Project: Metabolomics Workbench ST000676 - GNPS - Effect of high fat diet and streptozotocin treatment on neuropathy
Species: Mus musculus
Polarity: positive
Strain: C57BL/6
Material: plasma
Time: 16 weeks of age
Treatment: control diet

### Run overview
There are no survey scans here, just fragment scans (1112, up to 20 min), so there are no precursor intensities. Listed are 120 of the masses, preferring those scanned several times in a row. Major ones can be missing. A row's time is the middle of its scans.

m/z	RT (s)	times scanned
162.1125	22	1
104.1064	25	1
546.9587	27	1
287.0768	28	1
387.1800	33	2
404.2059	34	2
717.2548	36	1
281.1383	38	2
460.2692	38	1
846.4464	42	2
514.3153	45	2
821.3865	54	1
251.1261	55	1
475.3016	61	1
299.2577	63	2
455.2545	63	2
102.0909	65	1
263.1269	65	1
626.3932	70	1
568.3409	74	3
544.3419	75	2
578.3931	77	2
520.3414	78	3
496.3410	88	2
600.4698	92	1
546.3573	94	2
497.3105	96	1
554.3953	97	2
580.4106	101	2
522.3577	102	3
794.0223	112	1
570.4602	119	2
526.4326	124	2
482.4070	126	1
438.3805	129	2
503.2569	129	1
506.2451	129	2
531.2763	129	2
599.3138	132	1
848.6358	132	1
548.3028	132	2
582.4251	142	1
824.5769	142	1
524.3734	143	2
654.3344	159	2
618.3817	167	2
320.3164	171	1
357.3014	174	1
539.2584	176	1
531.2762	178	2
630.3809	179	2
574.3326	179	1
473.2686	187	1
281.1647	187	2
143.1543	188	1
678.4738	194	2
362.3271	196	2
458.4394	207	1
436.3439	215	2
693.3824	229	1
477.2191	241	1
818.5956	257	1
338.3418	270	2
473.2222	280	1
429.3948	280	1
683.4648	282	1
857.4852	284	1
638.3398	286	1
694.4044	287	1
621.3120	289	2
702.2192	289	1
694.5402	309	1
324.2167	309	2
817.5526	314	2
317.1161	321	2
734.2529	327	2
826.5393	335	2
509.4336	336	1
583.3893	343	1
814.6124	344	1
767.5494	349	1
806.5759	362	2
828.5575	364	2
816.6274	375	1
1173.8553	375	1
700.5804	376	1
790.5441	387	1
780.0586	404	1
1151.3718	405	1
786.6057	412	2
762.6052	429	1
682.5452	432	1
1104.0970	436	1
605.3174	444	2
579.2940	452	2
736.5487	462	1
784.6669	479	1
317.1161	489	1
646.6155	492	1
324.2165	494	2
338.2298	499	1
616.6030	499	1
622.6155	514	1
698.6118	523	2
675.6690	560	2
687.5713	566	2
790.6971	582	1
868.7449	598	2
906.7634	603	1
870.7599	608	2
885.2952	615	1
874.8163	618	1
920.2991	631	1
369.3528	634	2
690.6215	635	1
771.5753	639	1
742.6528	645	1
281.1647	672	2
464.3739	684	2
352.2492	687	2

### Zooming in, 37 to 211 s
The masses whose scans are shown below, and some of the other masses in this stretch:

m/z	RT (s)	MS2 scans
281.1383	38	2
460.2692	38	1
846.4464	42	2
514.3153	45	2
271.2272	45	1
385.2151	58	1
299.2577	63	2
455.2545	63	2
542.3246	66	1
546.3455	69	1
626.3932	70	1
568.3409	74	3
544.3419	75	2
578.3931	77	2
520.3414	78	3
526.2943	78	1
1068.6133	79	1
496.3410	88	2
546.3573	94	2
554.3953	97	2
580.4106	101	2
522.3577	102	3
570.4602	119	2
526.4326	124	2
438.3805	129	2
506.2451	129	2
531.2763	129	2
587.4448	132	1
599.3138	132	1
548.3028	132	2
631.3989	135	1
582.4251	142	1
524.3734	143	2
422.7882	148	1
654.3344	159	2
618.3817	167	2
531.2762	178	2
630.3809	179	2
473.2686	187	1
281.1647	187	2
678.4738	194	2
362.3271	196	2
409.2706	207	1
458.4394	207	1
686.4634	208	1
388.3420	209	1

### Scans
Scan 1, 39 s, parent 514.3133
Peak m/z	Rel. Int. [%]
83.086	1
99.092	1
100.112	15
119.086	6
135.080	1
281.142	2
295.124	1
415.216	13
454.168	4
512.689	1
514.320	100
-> By mass alone: 119.086 C9H11+, 100.112 C6H14N+, 99.092 C5H11N2+, 83.086 C6H11+. No formula scored well. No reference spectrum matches.

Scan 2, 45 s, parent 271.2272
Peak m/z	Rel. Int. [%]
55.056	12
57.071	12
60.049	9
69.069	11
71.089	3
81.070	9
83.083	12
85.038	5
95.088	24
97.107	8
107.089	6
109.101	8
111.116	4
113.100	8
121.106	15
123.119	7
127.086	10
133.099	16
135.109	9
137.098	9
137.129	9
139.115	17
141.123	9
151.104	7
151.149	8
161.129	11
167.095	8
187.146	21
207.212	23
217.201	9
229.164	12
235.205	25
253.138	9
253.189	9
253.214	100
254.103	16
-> The ion is C16H31O3+.
Assigned peaks: 57.071: C4H9+; 69.069: C5H9+; 81.070: C6H9+; 109.101: C8H13+; 111.116: C8H15+; 151.149: C11H19+; 187.146: C14H19+; 235.205: C16H27O+; 253.214: C16H29O2+

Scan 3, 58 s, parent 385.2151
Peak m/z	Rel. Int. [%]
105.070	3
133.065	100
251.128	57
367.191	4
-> Ranked ion formulas (unconfirmed): C22H29N2O4+, score 0.16. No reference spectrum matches.

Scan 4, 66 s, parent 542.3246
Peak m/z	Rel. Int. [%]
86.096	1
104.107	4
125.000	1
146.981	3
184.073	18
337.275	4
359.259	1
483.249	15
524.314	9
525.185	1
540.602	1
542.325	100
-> The ion is C26H50NNaO7P+. Class: Glycerophospholipids. Another ion of the same compound would help confirm this.
Assigned peaks: 86.096: C5H12N+; 104.107: C5H14NO+; 146.981: C2H5NaO4P+; 359.259: C23H35O3+; 483.249: C23H41NaO7P+; 524.314: C26H48NNaO6P+; 542.325: C26H50NNaO7P+ (precursor)

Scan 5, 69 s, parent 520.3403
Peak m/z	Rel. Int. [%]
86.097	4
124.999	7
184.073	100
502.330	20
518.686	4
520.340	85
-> The ion is C26H51NO7P+. Class: Glycerophospholipids.
Assigned peaks: 124.999: C2H6O4P+; 184.073: C5H15NO4P+; 502.330: C26H49NO6P+; 520.340: C26H51NO7P+ (precursor)

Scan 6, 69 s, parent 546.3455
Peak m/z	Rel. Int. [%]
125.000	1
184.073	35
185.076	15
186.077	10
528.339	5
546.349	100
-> A weak lead: LPC 20:4, C28H50NO7P, [M+H]+. What was isolated is the M+2 isotope of that ion.

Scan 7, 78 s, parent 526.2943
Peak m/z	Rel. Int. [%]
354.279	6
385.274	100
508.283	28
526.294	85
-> [M+H]+ of LPE 22:6, C27H44NO7P (rule-based lipid annotation). The chain is known only by its carbons and double bonds.
Assigned peaks: 354.279: C24H36NO+; 385.274: C25H37O3+; 508.283: C27H43NO6P+; 526.294: C27H45NO7P+ (precursor)

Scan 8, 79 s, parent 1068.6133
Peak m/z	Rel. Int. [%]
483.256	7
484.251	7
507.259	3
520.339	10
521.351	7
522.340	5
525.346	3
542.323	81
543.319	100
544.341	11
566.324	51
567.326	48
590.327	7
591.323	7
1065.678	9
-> Appears at about the same time as scan 7, and together they fit one molecule, C27H44NO7P, as [M+H]+ there and [2M+NH4]+ here. The ion is then C54H92N3O14P2+.

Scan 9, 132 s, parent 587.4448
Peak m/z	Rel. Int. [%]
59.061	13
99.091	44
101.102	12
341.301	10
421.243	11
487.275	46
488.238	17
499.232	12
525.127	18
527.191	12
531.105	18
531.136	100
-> By mass alone: 99.091 C5H11N2+, 59.061 C2H7N2+. No formula scored well. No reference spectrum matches.

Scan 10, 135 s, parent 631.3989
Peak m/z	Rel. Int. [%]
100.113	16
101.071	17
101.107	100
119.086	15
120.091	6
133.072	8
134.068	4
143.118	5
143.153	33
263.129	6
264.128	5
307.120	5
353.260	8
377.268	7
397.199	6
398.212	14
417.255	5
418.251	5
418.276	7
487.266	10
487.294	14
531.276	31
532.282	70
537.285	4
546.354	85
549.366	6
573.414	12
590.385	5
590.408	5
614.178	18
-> By mass alone: 143.153 C8H19N2+, 119.086 C9H11+, 101.107 C5H13N2+, 101.071 C4H9N2O+, 100.113 C6H14N+. No formula scored well. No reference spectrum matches.

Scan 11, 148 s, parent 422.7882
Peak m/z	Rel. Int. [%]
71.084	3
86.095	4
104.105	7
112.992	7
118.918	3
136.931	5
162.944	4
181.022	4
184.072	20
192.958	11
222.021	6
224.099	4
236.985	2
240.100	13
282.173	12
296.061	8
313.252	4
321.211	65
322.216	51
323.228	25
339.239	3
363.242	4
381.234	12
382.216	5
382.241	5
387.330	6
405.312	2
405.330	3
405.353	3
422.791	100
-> By mass alone: 104.105 C5H14NO+, 86.095 C5H12N+. No formula scored well. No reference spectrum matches.

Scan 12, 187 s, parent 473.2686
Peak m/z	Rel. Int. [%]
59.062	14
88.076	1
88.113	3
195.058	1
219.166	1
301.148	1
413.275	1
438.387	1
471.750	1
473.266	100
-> By mass alone: 88.113 C5H14N+, 59.062 C2H7N2+. No formula scored well. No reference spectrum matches.

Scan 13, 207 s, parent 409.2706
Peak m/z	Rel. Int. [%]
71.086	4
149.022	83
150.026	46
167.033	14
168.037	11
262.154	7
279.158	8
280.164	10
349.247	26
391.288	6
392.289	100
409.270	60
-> Best ion formula, uncertain: C22H42KO4+. Another ion of the same compound would help confirm this.

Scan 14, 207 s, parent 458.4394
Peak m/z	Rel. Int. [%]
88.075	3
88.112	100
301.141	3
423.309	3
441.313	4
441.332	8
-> By mass alone: 88.112 C5H14N+. Ranked ion formulas (unconfirmed): C31H56NO+, score 0.28. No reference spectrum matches.

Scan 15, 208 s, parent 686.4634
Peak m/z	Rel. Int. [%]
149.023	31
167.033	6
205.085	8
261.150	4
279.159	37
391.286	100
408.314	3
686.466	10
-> Best ion formula, uncertain: C40H64NO8+. Another ion of the same compound would help confirm this.
Assigned peaks: 149.023: C8H5O3+; 167.033: C8H7O4+; 205.085: C12H13O3+; 279.159: C16H23O4+; 686.466: C40H64NO8+ (precursor)

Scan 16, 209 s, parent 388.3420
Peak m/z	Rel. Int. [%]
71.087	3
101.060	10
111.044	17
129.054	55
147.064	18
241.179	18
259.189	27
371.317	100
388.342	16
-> Likely Di(2-ethylhexyl) adipate, CCCCC(CC)COC(=O)CCCCC(=O)OCC(CC)CCCC or a close isomer (C22H42O4, [M+NH4]+). Class: Fatty Acyls.
Chance of each structure for C22H42O4 [M+NH4]+: Di(2-ethylhexyl) adipate, CCCCC(CC)COC(=O)CCCCC(=O)OCC(CC)CCCC (42%); Dioctyl adipate, CCCCCCCCOC(=O)CCCCC(=O)OCCCCCCCC (7%); none of these (51%)
Assigned peaks: 101.060: C5H9O2+; 111.044: C6H7O2+; 129.054: C6H9O3+; 147.064: C6H11O4+; 259.189: C14H27O4+; 371.317: C22H43O4+; 388.342: C22H46NO4+ (precursor)

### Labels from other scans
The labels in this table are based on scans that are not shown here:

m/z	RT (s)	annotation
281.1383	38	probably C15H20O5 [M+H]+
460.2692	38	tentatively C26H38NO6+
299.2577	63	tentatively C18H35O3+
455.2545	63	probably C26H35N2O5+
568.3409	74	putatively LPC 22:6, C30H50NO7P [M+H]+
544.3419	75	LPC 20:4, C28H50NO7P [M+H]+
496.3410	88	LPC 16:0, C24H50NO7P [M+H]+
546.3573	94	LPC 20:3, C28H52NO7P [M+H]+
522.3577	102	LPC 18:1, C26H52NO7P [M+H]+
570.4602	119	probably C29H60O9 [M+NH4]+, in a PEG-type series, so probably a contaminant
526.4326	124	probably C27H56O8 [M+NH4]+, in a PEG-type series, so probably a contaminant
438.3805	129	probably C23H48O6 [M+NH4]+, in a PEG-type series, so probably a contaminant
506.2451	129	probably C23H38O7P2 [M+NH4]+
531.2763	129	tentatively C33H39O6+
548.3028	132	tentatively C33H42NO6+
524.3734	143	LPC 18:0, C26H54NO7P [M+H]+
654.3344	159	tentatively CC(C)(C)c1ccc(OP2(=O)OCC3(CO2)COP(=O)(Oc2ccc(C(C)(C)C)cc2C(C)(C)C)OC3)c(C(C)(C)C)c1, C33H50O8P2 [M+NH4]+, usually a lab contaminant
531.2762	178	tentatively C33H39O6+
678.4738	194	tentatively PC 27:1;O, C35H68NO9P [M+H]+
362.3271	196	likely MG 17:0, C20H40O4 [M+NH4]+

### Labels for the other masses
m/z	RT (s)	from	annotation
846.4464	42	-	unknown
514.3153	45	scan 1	unknown
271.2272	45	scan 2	C16H31O3+
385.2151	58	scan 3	unknown
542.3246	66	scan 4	probably C26H50NNaO7P+
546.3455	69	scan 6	perhaps an isotope peak of C28H51NO7P+
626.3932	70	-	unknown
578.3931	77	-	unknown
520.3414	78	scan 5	C26H51NO7P+
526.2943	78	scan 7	LPE 22:6, C27H44NO7P [M+H]+
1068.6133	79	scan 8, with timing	probably [2M+NH4]+ of the molecule that gives 526.2943 (LPE 22:6)
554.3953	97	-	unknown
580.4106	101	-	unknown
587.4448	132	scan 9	unknown
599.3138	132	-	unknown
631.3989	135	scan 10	unknown
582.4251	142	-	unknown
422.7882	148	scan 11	unknown
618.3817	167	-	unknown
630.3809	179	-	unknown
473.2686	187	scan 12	unknown
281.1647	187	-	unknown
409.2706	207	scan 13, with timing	probably [M+K]+ of the molecule that gives 388.3420 (likely Di(2-ethylhexyl) adipate or an isomer), usually a lab contaminant
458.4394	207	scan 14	unknown
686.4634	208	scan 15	tentatively C40H64NO8+
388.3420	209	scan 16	likely Di(2-ethylhexyl) adipate or an isomer, C22H42O4 [M+NH4]+, usually a lab contaminant

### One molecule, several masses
- At 78 s, 2 masses probably come from one molecule, LPE 22:6 (C27H44NO7P): 526.2943 [M+H]+ and 1068.6133 [2M+NH4]+.
- At 209 s, 2 masses probably come from one molecule, likely Di(2-ethylhexyl) adipate or an isomer (C22H42O4), usually a lab contaminant: 388.3420 [M+NH4]+ and 409.2706 [M+K]+.